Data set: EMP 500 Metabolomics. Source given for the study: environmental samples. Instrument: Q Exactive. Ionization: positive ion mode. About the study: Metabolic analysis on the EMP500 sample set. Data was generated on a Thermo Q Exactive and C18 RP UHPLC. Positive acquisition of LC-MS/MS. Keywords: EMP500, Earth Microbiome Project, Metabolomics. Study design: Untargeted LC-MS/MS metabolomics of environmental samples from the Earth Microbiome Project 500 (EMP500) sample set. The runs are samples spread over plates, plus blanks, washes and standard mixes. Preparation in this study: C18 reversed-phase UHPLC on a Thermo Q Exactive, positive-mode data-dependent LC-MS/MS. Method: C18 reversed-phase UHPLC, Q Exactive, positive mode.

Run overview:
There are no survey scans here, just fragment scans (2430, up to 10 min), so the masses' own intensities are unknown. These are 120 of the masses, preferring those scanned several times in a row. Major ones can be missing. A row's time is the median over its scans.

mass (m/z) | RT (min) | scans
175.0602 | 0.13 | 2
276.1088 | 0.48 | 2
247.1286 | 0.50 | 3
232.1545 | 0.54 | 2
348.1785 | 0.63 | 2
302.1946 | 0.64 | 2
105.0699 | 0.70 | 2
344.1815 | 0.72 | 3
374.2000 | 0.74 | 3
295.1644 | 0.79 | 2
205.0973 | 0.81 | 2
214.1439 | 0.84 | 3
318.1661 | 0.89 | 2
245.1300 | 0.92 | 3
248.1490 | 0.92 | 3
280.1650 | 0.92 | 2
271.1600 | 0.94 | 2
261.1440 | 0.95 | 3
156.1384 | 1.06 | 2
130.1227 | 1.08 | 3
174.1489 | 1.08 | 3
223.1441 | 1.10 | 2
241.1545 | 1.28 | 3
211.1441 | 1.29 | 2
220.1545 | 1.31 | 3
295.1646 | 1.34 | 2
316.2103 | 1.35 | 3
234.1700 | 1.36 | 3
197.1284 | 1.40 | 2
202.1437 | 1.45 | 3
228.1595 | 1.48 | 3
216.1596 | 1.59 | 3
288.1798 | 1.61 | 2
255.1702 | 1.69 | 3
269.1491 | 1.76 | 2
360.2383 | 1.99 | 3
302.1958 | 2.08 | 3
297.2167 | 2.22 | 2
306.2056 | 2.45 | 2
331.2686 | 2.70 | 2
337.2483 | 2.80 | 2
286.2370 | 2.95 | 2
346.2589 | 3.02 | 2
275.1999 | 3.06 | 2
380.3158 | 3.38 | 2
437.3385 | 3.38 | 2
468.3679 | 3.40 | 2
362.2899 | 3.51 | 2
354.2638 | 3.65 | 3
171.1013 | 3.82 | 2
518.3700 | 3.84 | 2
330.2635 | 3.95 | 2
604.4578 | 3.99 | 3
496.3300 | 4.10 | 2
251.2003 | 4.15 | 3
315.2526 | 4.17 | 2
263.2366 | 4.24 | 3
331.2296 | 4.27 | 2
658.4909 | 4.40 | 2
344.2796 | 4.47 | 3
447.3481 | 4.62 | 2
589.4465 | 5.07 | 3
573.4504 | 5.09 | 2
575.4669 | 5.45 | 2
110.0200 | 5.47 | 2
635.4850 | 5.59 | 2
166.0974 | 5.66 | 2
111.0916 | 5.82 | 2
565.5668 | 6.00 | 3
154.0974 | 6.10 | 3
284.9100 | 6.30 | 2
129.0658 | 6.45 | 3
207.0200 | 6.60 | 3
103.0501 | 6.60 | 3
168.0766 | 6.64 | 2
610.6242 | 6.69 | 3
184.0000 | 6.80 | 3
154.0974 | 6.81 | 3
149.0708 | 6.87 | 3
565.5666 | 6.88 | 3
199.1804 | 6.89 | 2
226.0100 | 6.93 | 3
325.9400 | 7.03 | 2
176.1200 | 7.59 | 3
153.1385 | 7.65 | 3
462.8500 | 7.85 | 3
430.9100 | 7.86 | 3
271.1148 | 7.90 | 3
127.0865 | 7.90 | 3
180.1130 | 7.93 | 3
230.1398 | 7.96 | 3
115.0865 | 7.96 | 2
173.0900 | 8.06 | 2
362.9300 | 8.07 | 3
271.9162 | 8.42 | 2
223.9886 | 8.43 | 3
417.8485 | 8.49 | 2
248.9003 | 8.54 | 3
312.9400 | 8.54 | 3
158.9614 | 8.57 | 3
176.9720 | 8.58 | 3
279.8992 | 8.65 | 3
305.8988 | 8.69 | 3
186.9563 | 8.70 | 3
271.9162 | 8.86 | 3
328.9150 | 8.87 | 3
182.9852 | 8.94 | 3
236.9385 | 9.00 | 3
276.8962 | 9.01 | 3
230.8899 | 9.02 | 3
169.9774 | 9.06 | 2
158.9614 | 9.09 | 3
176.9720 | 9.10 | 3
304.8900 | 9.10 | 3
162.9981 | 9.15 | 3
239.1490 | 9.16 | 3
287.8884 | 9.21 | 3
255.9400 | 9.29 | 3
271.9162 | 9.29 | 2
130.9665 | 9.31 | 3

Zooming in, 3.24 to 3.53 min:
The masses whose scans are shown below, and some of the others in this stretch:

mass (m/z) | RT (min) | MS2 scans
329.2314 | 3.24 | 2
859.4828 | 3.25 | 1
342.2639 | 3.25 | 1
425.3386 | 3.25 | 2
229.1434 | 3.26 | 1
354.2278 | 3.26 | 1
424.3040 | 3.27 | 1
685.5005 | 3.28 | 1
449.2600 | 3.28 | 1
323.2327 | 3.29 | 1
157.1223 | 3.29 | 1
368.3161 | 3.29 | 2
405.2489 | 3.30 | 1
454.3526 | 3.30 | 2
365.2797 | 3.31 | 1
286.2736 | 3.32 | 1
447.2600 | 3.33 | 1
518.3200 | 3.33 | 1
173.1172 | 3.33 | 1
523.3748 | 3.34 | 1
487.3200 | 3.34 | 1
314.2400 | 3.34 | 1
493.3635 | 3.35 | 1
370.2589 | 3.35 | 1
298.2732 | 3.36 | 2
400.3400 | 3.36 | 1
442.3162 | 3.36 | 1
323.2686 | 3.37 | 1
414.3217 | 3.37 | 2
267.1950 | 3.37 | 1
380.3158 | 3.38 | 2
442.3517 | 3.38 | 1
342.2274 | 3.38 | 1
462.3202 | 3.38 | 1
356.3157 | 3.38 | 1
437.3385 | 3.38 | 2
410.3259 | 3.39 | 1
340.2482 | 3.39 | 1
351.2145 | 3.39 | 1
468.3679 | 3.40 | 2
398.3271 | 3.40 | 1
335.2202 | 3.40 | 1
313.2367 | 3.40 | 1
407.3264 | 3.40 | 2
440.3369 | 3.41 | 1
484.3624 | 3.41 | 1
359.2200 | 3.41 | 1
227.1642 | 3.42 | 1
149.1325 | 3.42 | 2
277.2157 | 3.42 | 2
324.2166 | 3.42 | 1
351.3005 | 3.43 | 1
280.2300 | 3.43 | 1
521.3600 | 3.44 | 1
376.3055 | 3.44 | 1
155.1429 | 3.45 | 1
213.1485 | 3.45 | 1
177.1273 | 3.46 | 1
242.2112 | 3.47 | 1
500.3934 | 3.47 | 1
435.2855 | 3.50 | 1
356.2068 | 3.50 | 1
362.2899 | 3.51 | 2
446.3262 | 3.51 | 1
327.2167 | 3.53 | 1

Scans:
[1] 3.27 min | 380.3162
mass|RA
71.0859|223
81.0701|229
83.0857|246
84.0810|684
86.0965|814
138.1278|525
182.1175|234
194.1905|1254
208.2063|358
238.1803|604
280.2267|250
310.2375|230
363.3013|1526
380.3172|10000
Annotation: Best ion formula, uncertain: C23H42NO3+. (p = 0.82).
Fragment ions:
- 71.0859 = C5H11+
- 81.0701 = C6H9+
- 83.0857 = C6H11+
- 84.0810 = C5H10N+
- 86.0965 = C5H12N+
- 138.1278 = C9H16N+
- 182.1175 = C10H16NO2+
- 194.1905 = C13H24N+
- 208.2063 = C14H26N+
- 238.1803 = C14H24NO2+
- 280.2267 = C17H30NO2+
- 310.2375 = C18H32NO3+ loss of C5H10
- 380.3172 = C23H42NO3+ precursor

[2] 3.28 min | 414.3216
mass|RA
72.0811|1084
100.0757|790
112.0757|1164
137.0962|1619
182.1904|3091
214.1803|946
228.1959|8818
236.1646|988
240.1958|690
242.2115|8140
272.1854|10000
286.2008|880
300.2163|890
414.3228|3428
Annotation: Likely formula C23H44NO5 ([M]+, ion C23H44NO5+). (p = 0.76).
Fragment ions:
- 72.0811 = C4H10N+
- 100.0757 = C5H10NO+
- 112.0757 = C6H10NO+
- 137.0962 = C9H13O+
- 182.1904 = C12H24N+
- 214.1803 = C12H24NO2+
- 228.1959 = C13H26NO2+
- 240.1958 = C14H26NO2+
- 242.2115 = C14H28NO2+
- 272.1854 = C14H26NO4+
- 286.2008 = C15H28NO4+
- 300.2163 = C16H30NO4+
- 414.3228 = C23H44NO5+ precursor

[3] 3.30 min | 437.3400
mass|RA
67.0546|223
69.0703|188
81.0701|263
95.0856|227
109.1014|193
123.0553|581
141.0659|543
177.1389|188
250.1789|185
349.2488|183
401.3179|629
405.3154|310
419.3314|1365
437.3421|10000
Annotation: Losses from the precursor: H2O to 419.3314, CH4O to 405.3154, 2 H2O to 401.3179. Ranked ion formulas (unconfirmed): C22H49N2O4S+, score 0.84. The first would be C22H48N2O4S as [M+H]+. Under C22H49N2O4S+: peaks explained: 419.3314 C22H47N2O3S+, 405.3154 C21H45N2O3S+, 401.3179 C22H45N2O2S+, 177.1389 C11H17N2+, 141.0659 C6H9N2O2+, 123.0553 C6H7N2O+, 109.1014 C8H13+, 95.0856 C7H11+, 81.0701 C6H9+, 69.0703 C5H9+, 67.0546 C5H7+.

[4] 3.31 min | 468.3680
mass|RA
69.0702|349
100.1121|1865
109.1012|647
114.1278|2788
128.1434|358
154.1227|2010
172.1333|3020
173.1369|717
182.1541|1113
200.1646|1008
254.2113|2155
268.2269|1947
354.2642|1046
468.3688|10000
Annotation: Best ion formula, uncertain: C27H50NO5+. (p = 0.83).
Fragment ions:
- 69.0702 = C5H9+
- 100.1121 = C6H14N+
- 109.1012 = C8H13+
- 114.1278 = C7H16N+
- 128.1434 = C8H18N+
- 154.1227 = C9H16NO+
- 172.1333 = C9H18NO2+
- 182.1541 = C11H20NO+
- 200.1646 = C11H22NO2+
- 254.2113 = C15H28NO2+
- 268.2269 = C16H30NO2+
- 354.2642 = C20H36NO4+
- 468.3688 = C27H50NO5+ precursor

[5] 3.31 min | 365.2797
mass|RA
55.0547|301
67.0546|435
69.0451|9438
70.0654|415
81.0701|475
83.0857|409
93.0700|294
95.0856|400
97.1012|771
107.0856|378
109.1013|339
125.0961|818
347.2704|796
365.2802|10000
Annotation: Likely formula C21H36N2O3 ([M+H]+, ion C21H37N2O3+). (p = 0.78).
Fragment ions:
- 67.0546 = C5H7+
- 69.0451 = C3H5N2+
- 70.0654 = C4H8N+
- 81.0701 = C6H9+
- 83.0857 = C6H11+
- 95.0856 = C7H11+
- 97.1012 = C7H13+
- 107.0856 = C8H11+
- 125.0961 = C8H13O+
- 347.2704 = C21H35N2O2+ loss of H2O
- 365.2802 = C21H37N2O3+ precursor

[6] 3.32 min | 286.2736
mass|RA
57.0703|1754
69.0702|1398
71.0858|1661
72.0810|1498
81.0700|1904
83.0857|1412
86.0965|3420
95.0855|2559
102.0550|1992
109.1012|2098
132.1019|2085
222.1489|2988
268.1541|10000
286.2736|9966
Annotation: Composition C17H36NO2+; not identified further. A better scan would help confirm this. (p = 0.92).
Fragment ions:
- 57.0703 = C4H9+
- 69.0702 = C5H9+
- 71.0858 = C5H11+
- 81.0700 = C6H9+
- 83.0857 = C6H11+
- 95.0855 = C7H11+
- 109.1012 = C8H13+
- 286.2736 = C17H36NO2+ precursor

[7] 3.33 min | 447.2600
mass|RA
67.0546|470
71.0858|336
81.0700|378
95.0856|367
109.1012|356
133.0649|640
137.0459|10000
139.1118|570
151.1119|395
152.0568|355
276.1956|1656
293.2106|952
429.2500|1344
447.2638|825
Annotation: Best ion formula, uncertain: C22H39O9+. A better scan would help confirm this.

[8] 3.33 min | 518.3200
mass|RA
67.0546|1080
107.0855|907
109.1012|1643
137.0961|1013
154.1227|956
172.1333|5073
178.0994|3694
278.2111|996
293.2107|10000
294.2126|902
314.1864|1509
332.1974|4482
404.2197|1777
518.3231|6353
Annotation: Fragments with one fitting formula: 109.1012 C8H13+, 107.0855 C8H11+, 67.0546 C5H7+. Ranked ion formulas (unconfirmed): C28H44N3O6+, score 0.22.

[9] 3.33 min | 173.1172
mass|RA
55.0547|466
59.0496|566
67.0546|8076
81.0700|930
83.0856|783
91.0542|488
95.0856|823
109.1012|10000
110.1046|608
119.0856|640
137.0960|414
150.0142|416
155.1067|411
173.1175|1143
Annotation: Composition C9H17O3+; not identified further. (p = 1.00).
Fragment ions:
- 55.0547 = C4H7+
- 59.0496 = C3H7O+
- 67.0546 = C5H7+
- 81.0700 = C6H9+ loss of C3H8O3
- 83.0856 = C6H11+ loss of C3H6O3
- 91.0542 = C7H7+
- 95.0856 = C7H11+ loss of C2H6O3
- 109.1012 = C8H13+ loss of CH2O2 + H2O
- 119.0856 = C9H11+ loss of 3 H2O
- 137.0960 = C9H13O+ loss of 2 H2O
- 155.1067 = C9H15O2+ loss of H2O
- 173.1175 = C9H17O3+ precursor

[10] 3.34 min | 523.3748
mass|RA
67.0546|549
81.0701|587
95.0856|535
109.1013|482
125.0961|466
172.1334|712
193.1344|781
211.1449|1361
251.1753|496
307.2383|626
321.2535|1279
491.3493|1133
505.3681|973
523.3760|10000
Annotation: Losses from the precursor: CH4O to 491.3493. Ranked ion formulas (unconfirmed): C29H51N2O6+, score 0.72. The first would be C29H50N2O6 as [M+H]+. Under C29H51N2O6+: peaks explained: 491.3493 C28H47N2O5+, 321.2535 C19H33N2O2+, 307.2383 C18H31N2O2+, 251.1753 C14H23N2O2+, 211.1449 C11H19N2O2+, 193.1344 C11H17N2O+, 172.1334 C9H18NO2+, 125.0961 C8H13O+, 109.1013 C8H13+, 95.0856 C7H11+, 81.0701 C6H9+, 67.0546 C5H7+.

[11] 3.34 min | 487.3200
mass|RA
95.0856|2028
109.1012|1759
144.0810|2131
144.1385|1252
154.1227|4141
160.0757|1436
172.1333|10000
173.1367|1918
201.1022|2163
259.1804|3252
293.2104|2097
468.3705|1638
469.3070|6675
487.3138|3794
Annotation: Ranked ion formulas (unconfirmed): C25H47N2O5S+, score 0.79. The first would be C25H46N2O5S as [M+H]+. Under C25H47N2O5S+: assigned ions: 469.3070 C25H45N2O4S+, 293.2104 C18H29O3+, 259.1804 C16H23N2O+, 201.1022 C12H13N2O+, 172.1333 C9H18NO2+, 160.0757 C10H10NO+, 154.1227 C9H16NO+, 144.1385 C8H18NO+, 144.0810 C10H10N+, 109.1012 C8H13+, 95.0856 C7H11+.

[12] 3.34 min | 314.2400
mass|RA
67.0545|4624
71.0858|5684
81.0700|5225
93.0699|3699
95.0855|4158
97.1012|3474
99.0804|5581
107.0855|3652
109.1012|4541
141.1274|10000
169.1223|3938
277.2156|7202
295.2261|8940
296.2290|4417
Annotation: Best ion formula, uncertain: C18H33O4+. The selected precursor is its M+1 isotope peak. (p = 0.89)

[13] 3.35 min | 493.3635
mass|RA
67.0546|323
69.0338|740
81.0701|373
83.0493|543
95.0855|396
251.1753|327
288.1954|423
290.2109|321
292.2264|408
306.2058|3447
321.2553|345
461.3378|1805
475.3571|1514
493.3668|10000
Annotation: Losses from the precursor: CH4O to 461.3378. Fragments with one fitting formula: 95.0855 C7H11+, 83.0493 C5H7O+, 81.0701 C6H9+, 69.0338 C4H5O+, 67.0546 C5H7+.

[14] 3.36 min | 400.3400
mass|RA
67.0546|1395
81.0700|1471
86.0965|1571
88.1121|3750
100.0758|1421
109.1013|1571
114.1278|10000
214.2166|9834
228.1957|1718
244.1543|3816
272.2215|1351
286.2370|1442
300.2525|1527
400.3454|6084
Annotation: Ranked ion formulas (unconfirmed): C23H46NO4+, score 0.59. Under C23H46NO4+: fragment formulas: 300.2525 C17H34NO3+, 286.2370 C16H32NO3+, 272.2215 C15H30NO3+, 244.1543 C12H22NO4+, 228.1957 C13H26NO2+, 214.2166 C13H28NO+, 114.1278 C7H16N+, 109.1013 C8H13+, 100.0758 C5H10NO+, 88.1121 C5H14N+, 86.0965 C5H12N+, 81.0700 C6H9+, 67.0546 C5H7+.

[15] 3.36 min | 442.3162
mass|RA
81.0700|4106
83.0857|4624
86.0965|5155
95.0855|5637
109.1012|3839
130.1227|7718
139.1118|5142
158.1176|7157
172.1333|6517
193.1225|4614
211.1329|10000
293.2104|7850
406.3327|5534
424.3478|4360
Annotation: Composition C24H44NO6+; not identified further. (p = 0.95).
Fragment ions:
- 81.0700 = C6H9+
- 83.0857 = C6H11+
- 86.0965 = C5H12N+
- 95.0855 = C7H11+
- 109.1012 = C8H13+
- 130.1227 = C7H16NO+
- 139.1118 = C9H15O+
- 158.1176 = C8H16NO2+
- 172.1333 = C9H18NO2+
- 193.1225 = C12H17O2+
- 211.1329 = C12H19O3+
- 293.2104 = C18H29O3+

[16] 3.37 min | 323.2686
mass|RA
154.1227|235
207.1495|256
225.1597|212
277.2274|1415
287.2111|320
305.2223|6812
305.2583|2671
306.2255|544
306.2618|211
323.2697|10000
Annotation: Best ion formula, uncertain: C19H35N2O2+. A better scan would help confirm this.

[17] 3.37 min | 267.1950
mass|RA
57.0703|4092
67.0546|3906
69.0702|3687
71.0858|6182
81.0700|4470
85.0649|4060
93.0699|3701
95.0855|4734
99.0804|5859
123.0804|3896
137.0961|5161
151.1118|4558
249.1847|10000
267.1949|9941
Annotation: Likely formula C16H26O3 ([M+H]+, ion C16H27O3+). (p = 0.74).
Fragment ions:
- 57.0703 = C4H9+
- 67.0546 = C5H7+
- 69.0702 = C5H9+
- 71.0858 = C5H11+
- 81.0700 = C6H9+
- 85.0649 = C5H9O+
- 93.0699 = C7H9+
- 95.0855 = C7H11+
- 99.0804 = C6H11O+
- 123.0804 = C8H11O+
- 137.0961 = C9H13O+
- 151.1118 = C10H15O+
- 249.1847 = C16H25O2+ loss of H2O
- 267.1949 = C16H27O3+ precursor

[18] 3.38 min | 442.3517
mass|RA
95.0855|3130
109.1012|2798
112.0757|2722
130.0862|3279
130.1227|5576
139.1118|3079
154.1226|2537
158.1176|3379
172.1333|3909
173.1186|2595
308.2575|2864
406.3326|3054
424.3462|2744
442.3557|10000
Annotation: Losses from the precursor: 2 H2O to 406.3326. Fragments with one fitting formula: 109.1012 C8H13+, 95.0855 C7H11+. Ranked ion formulas (unconfirmed): C25H48NO5+, score 0.47.

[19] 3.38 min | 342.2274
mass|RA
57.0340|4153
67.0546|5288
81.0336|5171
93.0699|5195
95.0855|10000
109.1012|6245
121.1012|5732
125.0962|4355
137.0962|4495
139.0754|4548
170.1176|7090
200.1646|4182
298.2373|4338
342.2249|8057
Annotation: Losses from the precursor: CO2 to 298.2373. Ranked ion formulas (unconfirmed): C18H32NO5+, score 0.84. Under C18H32NO5+: fragment formulas: 298.2373 C17H32NO3+, 200.1646 C11H22NO2+, 170.1176 C9H16NO2+, 139.0754 C8H11O2+, 137.0962 C9H13O+, 125.0962 C8H13O+, 109.1012 C8H13+, 95.0855 C7H11+, 93.0699 C7H9+, 81.0336 C5H5O+, 67.0546 C5H7+, 57.0340 C3H5O+.

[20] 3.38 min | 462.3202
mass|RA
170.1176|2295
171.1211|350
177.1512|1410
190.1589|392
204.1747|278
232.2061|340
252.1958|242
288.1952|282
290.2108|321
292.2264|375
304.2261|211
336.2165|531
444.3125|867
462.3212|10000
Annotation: Best ion formula, uncertain: C27H44NO5+. (p = 0.83).
Fragment ions:
- 170.1176 = C9H16NO2+
- 177.1512 = C12H19N+•
- 190.1589 = C13H20N+
- 204.1747 = C14H22N+
- 232.2061 = C16H26N+
- 252.1958 = C15H26NO2+
- 288.1952 = C18H26NO2+
- 290.2108 = C18H28NO2+
- 292.2264 = C18H30NO2+
- 304.2261 = C19H30NO2+
- 336.2165 = C19H30NO4+
- 444.3125 = C27H42NO4+ loss of H2O
- 462.3212 = C27H44NO5+ precursor

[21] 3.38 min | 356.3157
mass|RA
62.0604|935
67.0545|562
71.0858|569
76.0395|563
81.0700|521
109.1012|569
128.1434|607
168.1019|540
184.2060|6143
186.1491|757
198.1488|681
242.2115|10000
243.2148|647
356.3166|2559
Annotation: Likely formula C21H41NO3 ([M+H]+, ion C21H42NO3+). (p = 0.84).
Fragment ions:
- 62.0604 = C2H8NO+
- 67.0545 = C5H7+
- 71.0858 = C5H11+
- 76.0395 = C2H6NO2+
- 81.0700 = C6H9+
- 109.1012 = C8H13+
- 128.1434 = C8H18N+
- 168.1019 = C9H14NO2+
- 184.2060 = C12H26N+
- 186.1491 = C10H20NO2+
- 198.1488 = C11H20NO2+
- 242.2115 = C14H28NO2+
- 356.3166 = C21H42NO3+ precursor

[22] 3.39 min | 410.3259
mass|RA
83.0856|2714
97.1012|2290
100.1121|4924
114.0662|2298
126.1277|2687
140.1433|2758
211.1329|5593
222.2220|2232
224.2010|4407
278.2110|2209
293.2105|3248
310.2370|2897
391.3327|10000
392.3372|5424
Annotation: Fragments with one fitting formula: 140.1433 C9H18N+, 126.1277 C8H16N+, 100.1121 C6H14N+, 97.1012 C7H13+, 83.0856 C6H11+.

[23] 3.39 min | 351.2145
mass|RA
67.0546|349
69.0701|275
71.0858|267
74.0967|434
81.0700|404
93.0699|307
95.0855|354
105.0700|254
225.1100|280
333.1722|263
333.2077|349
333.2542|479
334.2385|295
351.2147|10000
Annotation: Best ion formula, uncertain: C20H31O5+. (p = 0.68).
Fragment ions:
- 67.0546 = C5H7+
- 69.0701 = C5H9+
- 71.0858 = C5H11+
- 81.0700 = C6H9+
- 93.0699 = C7H9+
- 95.0855 = C7H11+
- 105.0700 = C8H9+
- 333.2077 = C20H29O4+ loss of H2O
- 351.2147 = C20H31O5+ precursor

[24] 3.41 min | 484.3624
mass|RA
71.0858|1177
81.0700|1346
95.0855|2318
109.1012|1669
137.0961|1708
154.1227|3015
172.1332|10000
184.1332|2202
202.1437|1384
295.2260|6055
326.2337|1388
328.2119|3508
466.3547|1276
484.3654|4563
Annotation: Best ion formula, uncertain: C27H50NO6+. A better scan would help confirm this. (p = 0.74).
Fragment ions:
- 71.0858 = C5H11+
- 81.0700 = C6H9+
- 95.0855 = C7H11+
- 109.1012 = C8H13+
- 137.0961 = C9H13O+
- 154.1227 = C9H16NO+
- 172.1332 = C9H18NO2+
- 184.1332 = C10H18NO2+
- 202.1437 = C10H20NO3+
- 295.2260 = C18H31O3+
- 326.2337 = C18H32NO4+
- 328.2119 = C17H30NO5+
- 466.3547 = C27H48NO5+ loss of H2O
- 484.3654 = C27H50NO6+ precursor

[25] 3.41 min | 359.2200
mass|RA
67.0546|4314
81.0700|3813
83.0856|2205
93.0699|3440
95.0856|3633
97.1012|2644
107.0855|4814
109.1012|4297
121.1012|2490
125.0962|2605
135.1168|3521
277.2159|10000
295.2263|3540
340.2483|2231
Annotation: Best ion formula, uncertain: C22H31O4+. A better scan would help confirm this. (p = 0.74).
Chance of each structure for C22H30O4 [M+H]+:
- Canrenoic acid, CC12CCC(=O)C=C1C=CC1C2CCC2(C)C1CCC2(O)CCC(=O)O, p=0.12
- other, p=0.88
Fragment ions:
- 67.0546 = C5H7+
- 81.0700 = C6H9+
- 83.0856 = C6H11+
- 93.0699 = C7H9+
- 95.0856 = C7H11+
- 97.1012 = C7H13+
- 107.0855 = C8H11+
- 109.1012 = C8H13+
- 125.0962 = C8H13O+
- 135.1168 = C10H15+
- 277.2159 = C18H29O2+ loss of C4H2O2

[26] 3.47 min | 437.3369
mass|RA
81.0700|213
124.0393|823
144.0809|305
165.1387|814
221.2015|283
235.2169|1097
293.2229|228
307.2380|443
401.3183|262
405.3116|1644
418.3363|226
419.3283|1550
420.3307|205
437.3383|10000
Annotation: Best ion formula, uncertain: C25H45N2O4+. (p = 0.55).
Fragment ions:
- 81.0700 = C6H9+
- 124.0393 = C6H6NO2+
- 144.0809 = C10H10N+
- 165.1387 = C10H17N2+
- 221.2015 = C14H25N2+
- 235.2169 = C15H27N2+
- 293.2229 = C17H29N2O2+
- 307.2380 = C18H31N2O2+
- 401.3183 = C25H41N2O2+ loss of 2 H2O
- 405.3116 = C24H41N2O3+ loss of CH4O
- 419.3283 = C25H43N2O3+ loss of H2O
- 437.3383 = C25H45N2O4+ precursor

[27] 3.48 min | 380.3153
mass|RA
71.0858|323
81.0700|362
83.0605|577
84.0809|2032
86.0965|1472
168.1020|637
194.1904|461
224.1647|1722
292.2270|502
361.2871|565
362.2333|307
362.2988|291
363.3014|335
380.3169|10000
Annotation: Best ion formula, uncertain: C23H42NO3+. (p = 0.88).
Fragment ions:
- 71.0858 = C5H11+
- 81.0700 = C6H9+
- 84.0809 = C5H10N+
- 86.0965 = C5H12N+
- 168.1020 = C9H14NO2+
- 194.1904 = C13H24N+
- 224.1647 = C13H22NO2+
- 292.2270 = C18H30NO2+ loss of C5H12O
- 380.3169 = C23H42NO3+ precursor

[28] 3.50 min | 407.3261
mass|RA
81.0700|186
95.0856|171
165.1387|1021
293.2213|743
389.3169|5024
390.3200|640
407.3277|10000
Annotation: Composition C24H43N2O3+; not identified further. (p = 0.99).
Fragment ions:
- 165.1387 = C10H17N2+
- 293.2213 = C17H29N2O2+
- 389.3169 = C24H41N2O2+ loss of H2O
- 407.3277 = C24H43N2O3+ precursor

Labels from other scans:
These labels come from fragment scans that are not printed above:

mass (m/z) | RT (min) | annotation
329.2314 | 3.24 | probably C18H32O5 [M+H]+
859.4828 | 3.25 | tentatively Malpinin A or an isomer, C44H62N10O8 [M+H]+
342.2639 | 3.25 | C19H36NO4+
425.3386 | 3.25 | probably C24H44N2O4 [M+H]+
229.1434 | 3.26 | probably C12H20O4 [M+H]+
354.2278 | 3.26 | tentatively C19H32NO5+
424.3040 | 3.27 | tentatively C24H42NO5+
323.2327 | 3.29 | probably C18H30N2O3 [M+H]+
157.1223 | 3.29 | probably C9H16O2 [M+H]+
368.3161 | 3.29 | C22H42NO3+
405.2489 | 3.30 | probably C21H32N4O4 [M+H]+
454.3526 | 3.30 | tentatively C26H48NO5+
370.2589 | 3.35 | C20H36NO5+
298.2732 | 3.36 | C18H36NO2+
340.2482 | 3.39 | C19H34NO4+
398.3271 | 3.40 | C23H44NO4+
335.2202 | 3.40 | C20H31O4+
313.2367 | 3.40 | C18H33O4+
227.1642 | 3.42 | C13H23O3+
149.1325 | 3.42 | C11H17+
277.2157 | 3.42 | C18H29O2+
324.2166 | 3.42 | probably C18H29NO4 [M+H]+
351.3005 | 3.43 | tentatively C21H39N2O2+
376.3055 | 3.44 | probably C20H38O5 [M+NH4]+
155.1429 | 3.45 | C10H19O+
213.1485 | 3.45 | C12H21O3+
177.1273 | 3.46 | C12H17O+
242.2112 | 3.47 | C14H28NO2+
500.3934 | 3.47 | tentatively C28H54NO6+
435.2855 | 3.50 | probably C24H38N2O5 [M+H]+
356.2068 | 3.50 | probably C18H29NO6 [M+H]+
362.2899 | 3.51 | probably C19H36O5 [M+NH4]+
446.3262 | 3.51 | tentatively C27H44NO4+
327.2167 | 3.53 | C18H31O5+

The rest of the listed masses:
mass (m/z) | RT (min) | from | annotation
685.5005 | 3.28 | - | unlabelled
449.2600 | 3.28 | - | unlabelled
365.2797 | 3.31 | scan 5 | probably C21H36N2O3 [M+H]+
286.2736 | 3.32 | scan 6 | probably C17H36NO2+
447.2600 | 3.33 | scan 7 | tentatively C22H39O9+
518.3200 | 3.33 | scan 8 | unlabelled
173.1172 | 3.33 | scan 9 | C9H17O3+
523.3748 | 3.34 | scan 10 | unlabelled
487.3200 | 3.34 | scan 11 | unlabelled
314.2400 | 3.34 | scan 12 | perhaps an isotope peak of C18H33O4+
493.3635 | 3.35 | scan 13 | unlabelled
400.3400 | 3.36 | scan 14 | unlabelled
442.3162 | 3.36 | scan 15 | C24H44NO6+
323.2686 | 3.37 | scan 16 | tentatively C19H35N2O2+
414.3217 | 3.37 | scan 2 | probably C23H44NO5 [M]+
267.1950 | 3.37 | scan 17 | probably C16H26O3 [M+H]+
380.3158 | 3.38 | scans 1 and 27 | tentatively C23H42NO3+
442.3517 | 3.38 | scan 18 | unlabelled
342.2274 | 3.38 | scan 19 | unlabelled
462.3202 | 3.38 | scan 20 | tentatively C27H44NO5+
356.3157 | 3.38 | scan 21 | probably C21H41NO3 [M+H]+
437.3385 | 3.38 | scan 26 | tentatively C25H45N2O4+
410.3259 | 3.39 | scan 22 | unlabelled
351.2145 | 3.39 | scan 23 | tentatively C20H31O5+
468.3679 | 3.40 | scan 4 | tentatively C27H50NO5+
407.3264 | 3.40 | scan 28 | C24H43N2O3+
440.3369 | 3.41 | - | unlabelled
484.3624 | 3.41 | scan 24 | tentatively C27H50NO6+
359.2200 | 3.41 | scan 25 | tentatively C22H31O4+
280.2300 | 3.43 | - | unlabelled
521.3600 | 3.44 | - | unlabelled